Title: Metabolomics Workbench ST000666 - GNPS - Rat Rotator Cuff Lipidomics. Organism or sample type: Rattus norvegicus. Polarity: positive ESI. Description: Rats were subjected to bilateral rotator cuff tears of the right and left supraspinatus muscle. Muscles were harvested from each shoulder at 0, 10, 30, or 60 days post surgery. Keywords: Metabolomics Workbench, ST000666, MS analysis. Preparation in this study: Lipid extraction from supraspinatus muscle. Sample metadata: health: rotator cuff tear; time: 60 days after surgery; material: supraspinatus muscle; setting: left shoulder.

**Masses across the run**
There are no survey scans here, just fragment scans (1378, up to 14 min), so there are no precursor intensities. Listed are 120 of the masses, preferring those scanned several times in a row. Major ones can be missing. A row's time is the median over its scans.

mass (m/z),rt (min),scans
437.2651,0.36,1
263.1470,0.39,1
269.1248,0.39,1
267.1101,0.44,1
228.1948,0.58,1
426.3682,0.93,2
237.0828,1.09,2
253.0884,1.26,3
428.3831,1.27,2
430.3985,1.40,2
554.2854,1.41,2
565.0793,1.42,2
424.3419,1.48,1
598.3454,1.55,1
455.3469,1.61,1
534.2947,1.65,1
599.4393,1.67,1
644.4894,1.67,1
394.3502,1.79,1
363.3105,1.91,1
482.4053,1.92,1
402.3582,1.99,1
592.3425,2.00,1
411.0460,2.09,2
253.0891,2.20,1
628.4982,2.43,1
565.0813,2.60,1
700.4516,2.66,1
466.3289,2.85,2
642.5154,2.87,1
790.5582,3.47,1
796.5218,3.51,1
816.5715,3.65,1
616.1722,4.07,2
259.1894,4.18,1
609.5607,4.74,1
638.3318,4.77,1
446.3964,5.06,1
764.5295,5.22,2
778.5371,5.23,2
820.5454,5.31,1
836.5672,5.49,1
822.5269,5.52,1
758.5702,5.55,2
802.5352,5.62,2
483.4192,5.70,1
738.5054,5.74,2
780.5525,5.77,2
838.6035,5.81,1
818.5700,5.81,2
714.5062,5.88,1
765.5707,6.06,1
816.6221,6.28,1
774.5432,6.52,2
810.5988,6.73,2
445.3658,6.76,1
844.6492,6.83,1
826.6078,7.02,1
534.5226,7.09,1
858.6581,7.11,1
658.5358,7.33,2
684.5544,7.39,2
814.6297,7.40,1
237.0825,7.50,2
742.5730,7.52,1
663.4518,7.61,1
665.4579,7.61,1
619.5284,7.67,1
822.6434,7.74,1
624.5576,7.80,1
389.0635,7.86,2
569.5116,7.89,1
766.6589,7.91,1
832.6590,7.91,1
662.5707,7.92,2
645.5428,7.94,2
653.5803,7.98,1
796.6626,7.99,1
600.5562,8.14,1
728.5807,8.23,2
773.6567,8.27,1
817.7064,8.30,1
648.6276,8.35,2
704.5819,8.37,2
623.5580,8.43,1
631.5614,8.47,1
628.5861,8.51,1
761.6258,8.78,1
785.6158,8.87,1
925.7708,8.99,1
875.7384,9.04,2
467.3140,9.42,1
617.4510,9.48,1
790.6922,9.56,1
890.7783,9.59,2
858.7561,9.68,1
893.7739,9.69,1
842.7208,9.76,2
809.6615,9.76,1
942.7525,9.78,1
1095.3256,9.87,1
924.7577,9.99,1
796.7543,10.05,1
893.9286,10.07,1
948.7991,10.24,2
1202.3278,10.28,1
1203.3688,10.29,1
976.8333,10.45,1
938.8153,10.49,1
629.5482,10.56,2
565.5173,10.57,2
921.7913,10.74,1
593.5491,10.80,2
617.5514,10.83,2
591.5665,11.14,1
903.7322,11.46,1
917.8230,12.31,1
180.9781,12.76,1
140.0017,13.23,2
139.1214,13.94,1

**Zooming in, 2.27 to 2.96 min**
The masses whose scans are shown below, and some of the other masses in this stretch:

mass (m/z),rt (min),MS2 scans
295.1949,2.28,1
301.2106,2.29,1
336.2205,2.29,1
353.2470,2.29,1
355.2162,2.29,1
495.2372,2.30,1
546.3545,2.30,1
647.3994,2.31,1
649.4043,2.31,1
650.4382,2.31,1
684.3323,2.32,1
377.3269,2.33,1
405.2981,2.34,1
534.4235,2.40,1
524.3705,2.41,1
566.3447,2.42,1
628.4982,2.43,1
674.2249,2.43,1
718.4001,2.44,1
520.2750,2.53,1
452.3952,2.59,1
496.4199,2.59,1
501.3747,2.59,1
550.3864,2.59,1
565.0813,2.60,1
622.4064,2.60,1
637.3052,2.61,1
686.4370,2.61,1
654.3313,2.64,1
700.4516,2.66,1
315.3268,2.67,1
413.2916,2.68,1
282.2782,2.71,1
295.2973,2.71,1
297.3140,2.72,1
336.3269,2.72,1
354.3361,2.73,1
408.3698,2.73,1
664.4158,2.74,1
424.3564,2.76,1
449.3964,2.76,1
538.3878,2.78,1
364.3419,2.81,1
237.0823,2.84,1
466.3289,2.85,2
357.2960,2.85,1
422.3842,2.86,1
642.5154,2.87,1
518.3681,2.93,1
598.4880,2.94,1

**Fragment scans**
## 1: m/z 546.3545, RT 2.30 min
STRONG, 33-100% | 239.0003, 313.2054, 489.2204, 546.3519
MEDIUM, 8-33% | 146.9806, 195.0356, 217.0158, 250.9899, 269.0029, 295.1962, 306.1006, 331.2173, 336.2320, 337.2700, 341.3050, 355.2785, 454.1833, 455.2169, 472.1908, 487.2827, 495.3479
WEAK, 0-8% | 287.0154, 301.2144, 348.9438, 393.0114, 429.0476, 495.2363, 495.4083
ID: Composition C26H54NNaO7P+; not identified further. A better scan would help confirm this.

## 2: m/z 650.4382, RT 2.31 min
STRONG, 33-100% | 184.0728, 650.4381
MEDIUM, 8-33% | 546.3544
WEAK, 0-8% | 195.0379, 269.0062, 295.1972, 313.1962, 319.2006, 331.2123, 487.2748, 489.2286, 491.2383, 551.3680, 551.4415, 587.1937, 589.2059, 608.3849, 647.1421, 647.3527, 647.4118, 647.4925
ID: Likely the lipid PC 25:1;O (C33H64NO9P, [M+H]+). Estimated probability 0.76.
Peaks: 650.4381 = precursor; 551.4415 = C30H64O6P+ (loss of C3HNO3); 551.3680 = C28H56O8P+ (loss of C5H9NO); 546.3544 = C28H53NO7P+ (loss of C5H12O2); 184.0728 = C5H15NO4P+

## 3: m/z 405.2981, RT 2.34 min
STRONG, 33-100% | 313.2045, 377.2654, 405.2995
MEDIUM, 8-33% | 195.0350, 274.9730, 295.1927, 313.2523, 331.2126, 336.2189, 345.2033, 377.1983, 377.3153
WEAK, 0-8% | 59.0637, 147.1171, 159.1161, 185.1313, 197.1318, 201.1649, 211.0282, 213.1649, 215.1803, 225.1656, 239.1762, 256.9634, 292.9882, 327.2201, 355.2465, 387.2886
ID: Best ion formula, uncertain: C25H41O4+. A better scan would help confirm this. Some main peaks are unassigned, so the spectrum may be mixed.

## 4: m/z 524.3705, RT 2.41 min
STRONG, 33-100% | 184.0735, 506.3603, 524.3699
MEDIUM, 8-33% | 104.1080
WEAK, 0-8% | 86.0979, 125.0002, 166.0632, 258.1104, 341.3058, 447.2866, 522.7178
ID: LPC 18:0, C26H54NO7P, [M+H]+; lysophosphatidylcholine by its class-specific fragments. The spectrum gives chain length, not branching or attachment site.
Peaks: 524.3699 = precursor; 506.3603 = C26H53NO6P+ (loss of H2O); 447.2866 = C23H44O6P+; 341.3058 = C21H41O3+ (loss of C5H14NO4P); 258.1104 = C8H21NO6P+; 184.0735 = C5H15NO4P+; 104.1080 = C5H14NO+

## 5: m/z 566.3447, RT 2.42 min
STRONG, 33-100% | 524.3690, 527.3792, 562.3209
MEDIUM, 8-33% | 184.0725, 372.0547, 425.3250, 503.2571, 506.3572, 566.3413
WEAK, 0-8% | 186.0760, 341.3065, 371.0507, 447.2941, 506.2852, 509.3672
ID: Composition C27H53NO9P+; not identified further. A better scan would help confirm this. Some main peaks are unassigned, so the spectrum may be mixed.

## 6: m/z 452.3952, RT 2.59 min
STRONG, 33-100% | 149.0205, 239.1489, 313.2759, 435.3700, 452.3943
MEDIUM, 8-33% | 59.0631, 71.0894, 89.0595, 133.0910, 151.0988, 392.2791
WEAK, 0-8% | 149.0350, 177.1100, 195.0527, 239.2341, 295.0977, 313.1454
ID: Ion C24H54NO6+, likely [M+NH4]+ of C24H50O6; structure open. A better scan would help confirm this. Estimated probability 0.75.
Peaks: 452.3943 = precursor; 435.3700 = C24H51O6+ (loss of NH3); 239.1489 = C10H23O6+; 151.0988 = C9H13NO+•

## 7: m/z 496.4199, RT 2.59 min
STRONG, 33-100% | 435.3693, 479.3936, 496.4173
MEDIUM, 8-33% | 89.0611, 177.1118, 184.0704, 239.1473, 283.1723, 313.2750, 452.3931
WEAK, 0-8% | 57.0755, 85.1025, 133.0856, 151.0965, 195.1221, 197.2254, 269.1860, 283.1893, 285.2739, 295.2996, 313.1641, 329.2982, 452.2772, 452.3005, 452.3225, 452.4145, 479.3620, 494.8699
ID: Losses from the precursor: NH3 to 479.3936. No confident formula. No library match.

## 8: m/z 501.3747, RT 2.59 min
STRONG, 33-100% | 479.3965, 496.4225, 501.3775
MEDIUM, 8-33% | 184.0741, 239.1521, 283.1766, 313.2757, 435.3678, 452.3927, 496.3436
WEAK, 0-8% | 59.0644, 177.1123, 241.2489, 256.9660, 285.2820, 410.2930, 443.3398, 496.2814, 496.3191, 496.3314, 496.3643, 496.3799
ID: Best ion formula, uncertain: C26H54NaO7+. Some main peaks are unassigned, so the spectrum may be mixed.

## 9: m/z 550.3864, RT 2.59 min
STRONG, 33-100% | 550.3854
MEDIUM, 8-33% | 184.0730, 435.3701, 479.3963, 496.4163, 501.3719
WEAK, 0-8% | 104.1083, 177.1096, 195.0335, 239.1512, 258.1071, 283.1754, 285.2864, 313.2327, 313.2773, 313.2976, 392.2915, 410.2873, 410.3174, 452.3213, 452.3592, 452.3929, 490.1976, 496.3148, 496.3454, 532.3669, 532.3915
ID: lysophosphatidylcholine; LPC 20:1; C28H56NO7P; [M+H]+.
Peaks: 550.3854 = precursor; 184.0730 = C5H15NO4P+

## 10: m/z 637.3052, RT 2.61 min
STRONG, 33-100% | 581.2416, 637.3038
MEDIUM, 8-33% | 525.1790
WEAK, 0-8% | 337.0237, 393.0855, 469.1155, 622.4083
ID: Best ion formula, uncertain: C33H51O8P2+. This ion alone may not settle the call. Estimated probability 0.74.
Peaks: 637.3038 = precursor; 581.2416 = C29H43O8P2+ (loss of C4H8); 525.1790 = C25H35O8P2+ (loss of C8H16); 469.1155 = C21H27O8P2+ (loss of C12H24); 393.0855 = C15H23O8P2+; 337.0237 = C11H15O8P2+

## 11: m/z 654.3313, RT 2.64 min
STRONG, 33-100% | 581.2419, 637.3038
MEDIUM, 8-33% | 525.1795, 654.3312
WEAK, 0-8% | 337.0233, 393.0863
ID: Tentatively CC(C)(C)c1ccc(OP2(=O)OCC3(CO2)COP(=O)(Oc2ccc(C(C)(C)C)cc2C(C)(C)C)OC3)c(C(C)(C)C)c1 (C33H50O8P2, [M+NH4]+). Estimated probability 0.63.
Peaks: 654.3312 = precursor; 637.3038 = C33H51O8P2+ (loss of NH3); 581.2419 = C29H43O8P2+ (loss of C4H11N); 525.1795 = C25H35O8P2+ (loss of C8H19N)
Candidates for C33H50O8P2 [M+NH4]+, with the chance of each: 0.63 CC(C)(C)c1ccc(OP2(=O)OCC3(CO2)COP(=O)(Oc2ccc(C(C)(C)C)cc2C(C)(C)C)OC3)c(C(C)(C)C)c1; 0.37 something else

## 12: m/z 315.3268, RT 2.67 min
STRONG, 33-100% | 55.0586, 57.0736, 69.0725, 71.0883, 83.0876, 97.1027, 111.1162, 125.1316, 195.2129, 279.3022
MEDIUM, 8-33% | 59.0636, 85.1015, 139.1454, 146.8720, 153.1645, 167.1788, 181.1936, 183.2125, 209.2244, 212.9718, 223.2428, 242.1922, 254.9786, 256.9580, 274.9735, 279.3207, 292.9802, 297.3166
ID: Losses from the precursor: H2O to 297.3166. Low-mass fragments fit 111.1162 C8H15+, 85.1015 C6H13+. No confident formula. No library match.

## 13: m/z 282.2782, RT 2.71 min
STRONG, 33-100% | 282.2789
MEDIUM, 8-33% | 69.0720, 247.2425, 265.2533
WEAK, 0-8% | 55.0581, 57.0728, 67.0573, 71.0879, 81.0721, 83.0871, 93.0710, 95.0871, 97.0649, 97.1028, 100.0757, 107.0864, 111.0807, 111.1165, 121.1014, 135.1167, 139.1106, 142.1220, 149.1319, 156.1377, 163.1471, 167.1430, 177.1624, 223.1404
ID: Ion C18H36NO+, likely [M+H]+ of C18H35NO; structure open. A better scan would help confirm this. Estimated probability 0.84.
Peaks: 282.2789 = precursor; 265.2533 = C18H33O+ (loss of NH3); 247.2425 = C18H31+ (loss of H2O + NH3); 167.1430 = C11H19O+ (loss of C7H17N); 156.1377 = C9H18NO+ (loss of C9H18); 149.1319 = C11H17+; 142.1220 = C8H16NO+ (loss of C10H20); 135.1167 = C10H15+; 121.1014 = C9H13+; 111.1165 = C8H15+ (loss of C10H21NO); 111.0807 = C7H11O+ (loss of C11H25N); 107.0864 = C8H11+; 100.0757 = C5H10NO+ (loss of C13H26); 97.0649 = C6H9O+ (loss of C12H27N); 93.0710 = C7H9+

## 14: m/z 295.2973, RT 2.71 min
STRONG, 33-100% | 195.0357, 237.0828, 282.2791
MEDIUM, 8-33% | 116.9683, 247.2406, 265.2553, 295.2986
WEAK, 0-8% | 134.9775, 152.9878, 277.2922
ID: Best ion formula, uncertain: C20H39O+. Possibly formed in the source. Some main peaks are unassigned, so the spectrum may be mixed.

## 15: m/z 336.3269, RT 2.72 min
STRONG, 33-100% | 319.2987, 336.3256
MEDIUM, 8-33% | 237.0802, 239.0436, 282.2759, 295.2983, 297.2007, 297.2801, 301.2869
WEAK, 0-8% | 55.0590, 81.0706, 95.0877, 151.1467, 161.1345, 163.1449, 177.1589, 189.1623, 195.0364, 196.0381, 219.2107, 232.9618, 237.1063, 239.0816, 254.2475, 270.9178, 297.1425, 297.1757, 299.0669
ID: Best ion formula, uncertain: C22H42NO+. A better scan would help confirm this.

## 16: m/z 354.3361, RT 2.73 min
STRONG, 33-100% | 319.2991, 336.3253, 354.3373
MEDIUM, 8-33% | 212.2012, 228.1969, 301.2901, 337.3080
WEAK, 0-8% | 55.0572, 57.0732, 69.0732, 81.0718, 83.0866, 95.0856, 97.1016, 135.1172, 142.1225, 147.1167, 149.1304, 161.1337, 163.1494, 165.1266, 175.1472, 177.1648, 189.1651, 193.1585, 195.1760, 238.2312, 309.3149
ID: Composition C22H44NO2+; not identified further. Estimated probability 1.00.
Peaks: 354.3373 = precursor; 336.3253 = C22H42NO+ (loss of H2O); 319.2991 = C22H39O+ (loss of H2O + NH3); 301.2901 = C22H37+ (loss of 2 H2O + NH3); 228.1969 = C13H26NO2+ (loss of C9H18); 212.2012 = C13H26NO+ (loss of C9H18O); 193.1585 = C13H21O+; 175.1472 = C13H19+; 161.1337 = C12H17+; 147.1167 = C11H15+; 97.1016 = C7H13+; 95.0856 = C7H11+; 83.0866 = C6H11+

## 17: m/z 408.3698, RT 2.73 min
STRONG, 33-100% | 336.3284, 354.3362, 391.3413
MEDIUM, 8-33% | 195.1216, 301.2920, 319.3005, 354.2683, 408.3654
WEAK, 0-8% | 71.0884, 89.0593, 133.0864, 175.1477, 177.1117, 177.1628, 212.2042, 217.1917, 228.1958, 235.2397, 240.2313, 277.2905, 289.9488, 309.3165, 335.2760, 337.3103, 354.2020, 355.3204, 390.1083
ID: Best ion formula, uncertain: C22H50NO5+. A better scan would help confirm this. Estimated probability 0.74.
Peaks: 408.3654 = precursor; 391.3413 = C22H47O5+ (loss of NH3); 355.3204 = C22H43O3+ (loss of 2 H2O + NH3); 354.3362 = C22H44NO2+ (loss of 3 H2O); 337.3103 = C22H41O2+; 336.3284 = C22H42NO+; 319.3005 = C22H39O+; 309.3165 = C21H41O+; 195.1216 = C8H19O5+

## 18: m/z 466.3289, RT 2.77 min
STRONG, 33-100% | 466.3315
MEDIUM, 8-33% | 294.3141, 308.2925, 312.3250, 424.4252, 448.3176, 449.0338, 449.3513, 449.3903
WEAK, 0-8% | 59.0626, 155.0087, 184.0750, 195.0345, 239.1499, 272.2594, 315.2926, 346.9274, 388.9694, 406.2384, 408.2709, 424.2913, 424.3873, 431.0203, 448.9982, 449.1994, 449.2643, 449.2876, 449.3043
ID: Best ion formula, uncertain: C23H49NO6P+.

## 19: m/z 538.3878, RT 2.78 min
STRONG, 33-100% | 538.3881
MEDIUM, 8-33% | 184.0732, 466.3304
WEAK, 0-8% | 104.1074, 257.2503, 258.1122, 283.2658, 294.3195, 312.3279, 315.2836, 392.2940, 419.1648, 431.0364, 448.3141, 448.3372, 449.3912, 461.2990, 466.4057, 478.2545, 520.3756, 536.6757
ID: Best ion formula, uncertain: C27H57NO7P+. Estimated probability 0.82. Likely class: Glycerophospholipids.
Peaks: 538.3881 = precursor; 520.3756 = C27H55NO6P+ (loss of H2O); 466.3304 = C23H49NO6P+ (loss of C4H8O); 312.3279 = C20H42NO+; 184.0732 = C5H15NO4P+; 104.1074 = C5H14NO+

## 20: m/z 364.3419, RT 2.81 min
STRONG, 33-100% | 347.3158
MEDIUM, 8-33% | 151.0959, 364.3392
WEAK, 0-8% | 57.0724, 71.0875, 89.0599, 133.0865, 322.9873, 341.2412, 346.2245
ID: Tentatively 2-[2-(2-tetradecoxyethoxy)ethoxy]ethanol, CCCCCCCCCCCCCCOCCOCCOCCO or a related isomer (C20H42O4, [M+NH4]+). Estimated probability 0.68.
Peaks: 364.3392 = precursor; 347.3158 = C20H43O4+ (loss of NH3); 151.0959 = C6H15O4+

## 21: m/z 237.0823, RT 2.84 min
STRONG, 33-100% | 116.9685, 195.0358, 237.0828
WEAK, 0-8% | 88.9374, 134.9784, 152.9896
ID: Likely inorganic or metal-containing ion. Estimated probability 0.93.

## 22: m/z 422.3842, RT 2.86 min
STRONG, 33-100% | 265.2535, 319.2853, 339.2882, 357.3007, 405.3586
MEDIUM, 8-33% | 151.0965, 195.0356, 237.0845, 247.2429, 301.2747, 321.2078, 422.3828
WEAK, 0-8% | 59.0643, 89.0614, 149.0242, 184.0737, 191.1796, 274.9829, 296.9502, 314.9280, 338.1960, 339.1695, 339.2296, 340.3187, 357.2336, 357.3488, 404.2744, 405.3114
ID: Ion C23H52NO5+, likely [M+NH4]+ of C23H48O5; structure open. A better scan would help confirm this. Estimated probability 0.89.
Peaks: 422.3828 = precursor; 405.3586 = C23H49O5+ (loss of NH3); 319.2853 = C18H39O4+ (loss of C5H13NO); 151.0965 = C6H15O4+

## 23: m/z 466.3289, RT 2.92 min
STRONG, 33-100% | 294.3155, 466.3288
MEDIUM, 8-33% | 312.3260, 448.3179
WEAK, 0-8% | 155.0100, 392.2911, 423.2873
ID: Composition C23H49NO6P+; not identified further. Estimated probability 1.00.
Peaks: 466.3288 = precursor; 448.3179 = C23H47NO5P+ (loss of H2O); 392.2911 = C20H43NO4P+ (loss of C3H6O2); 312.3260 = C20H42NO+ (loss of C3H7O5P); 294.3155 = C20H40N+ (loss of C3H9O6P)

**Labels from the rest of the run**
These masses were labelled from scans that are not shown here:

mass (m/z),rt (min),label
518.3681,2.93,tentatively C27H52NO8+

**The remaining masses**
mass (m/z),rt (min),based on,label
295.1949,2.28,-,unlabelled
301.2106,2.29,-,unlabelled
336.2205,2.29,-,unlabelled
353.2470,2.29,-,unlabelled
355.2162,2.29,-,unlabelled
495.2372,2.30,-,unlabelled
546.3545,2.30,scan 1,probably C26H54NNaO7P+
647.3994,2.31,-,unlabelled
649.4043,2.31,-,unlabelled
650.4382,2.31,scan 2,"likely PC 25:1;O, C33H64NO9P [M+H]+"
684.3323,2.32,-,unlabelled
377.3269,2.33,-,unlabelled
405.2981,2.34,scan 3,tentatively C25H41O4+ (the spectrum may be mixed)
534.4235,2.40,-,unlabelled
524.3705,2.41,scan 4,"LPC 18:0, C26H54NO7P [M+H]+"
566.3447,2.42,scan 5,probably C27H53NO9P+ (the spectrum may be mixed)
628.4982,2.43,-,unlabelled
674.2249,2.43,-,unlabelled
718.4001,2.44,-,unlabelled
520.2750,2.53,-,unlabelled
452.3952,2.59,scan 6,probably C24H50O6 [M+NH4]+
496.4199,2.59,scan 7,unlabelled
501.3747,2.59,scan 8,tentatively C26H54NaO7+ (the spectrum may be mixed)
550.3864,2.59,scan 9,"LPC 20:1, C28H56NO7P [M+H]+"
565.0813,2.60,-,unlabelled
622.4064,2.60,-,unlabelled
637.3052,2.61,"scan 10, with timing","probably [M+H]+ of the molecule that gives 654.3313 (C33H50O8P2), usually a lab contaminant"
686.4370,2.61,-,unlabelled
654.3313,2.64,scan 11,"tentatively CC(C)(C)c1ccc(OP2(=O)OCC3(CO2)COP(=O)(Oc2ccc(C(C)(C)C)cc2C(C)(C)C)OC3)c(C(C)(C)C)c1, C33H50O8P2 [M+NH4]+, usually a lab contaminant"
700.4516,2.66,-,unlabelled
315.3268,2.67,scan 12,unlabelled
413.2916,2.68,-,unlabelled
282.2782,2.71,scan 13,probably C18H35NO [M+H]+
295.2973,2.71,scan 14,tentatively C20H39O+ (the spectrum may be mixed)
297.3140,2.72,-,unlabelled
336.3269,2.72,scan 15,tentatively C22H42NO+
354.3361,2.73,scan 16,C22H44NO2+
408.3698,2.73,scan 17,tentatively C22H50NO5+
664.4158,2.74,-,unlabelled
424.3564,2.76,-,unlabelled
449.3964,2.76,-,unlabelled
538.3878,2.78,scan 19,tentatively C27H57NO7P+
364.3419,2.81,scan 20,"tentatively 2-[2-(2-tetradecoxyethoxy)ethoxy]ethanol or an isomer, C20H42O4 [M+NH4]+, usually a lab contaminant"
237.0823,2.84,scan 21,probably an inorganic or metal-containing ion
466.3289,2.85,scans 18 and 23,tentatively C23H49NO6P+
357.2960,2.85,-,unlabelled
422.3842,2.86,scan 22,probably C23H48O5 [M+NH4]+
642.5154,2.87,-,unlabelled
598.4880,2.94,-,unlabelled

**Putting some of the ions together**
- At 2.64 min, 2 masses probably come from one molecule, tentatively CC(C)(C)c1ccc(OP2(=O)OCC3(CO2)COP(=O)(Oc2ccc(C(C)(C)C)cc2C(C)(C)C)OC3)c(C(C)(C)C)c1 (C33H50O8P2), usually a lab contaminant: 654.3313 [M+NH4]+ and 637.3052 [M+H]+.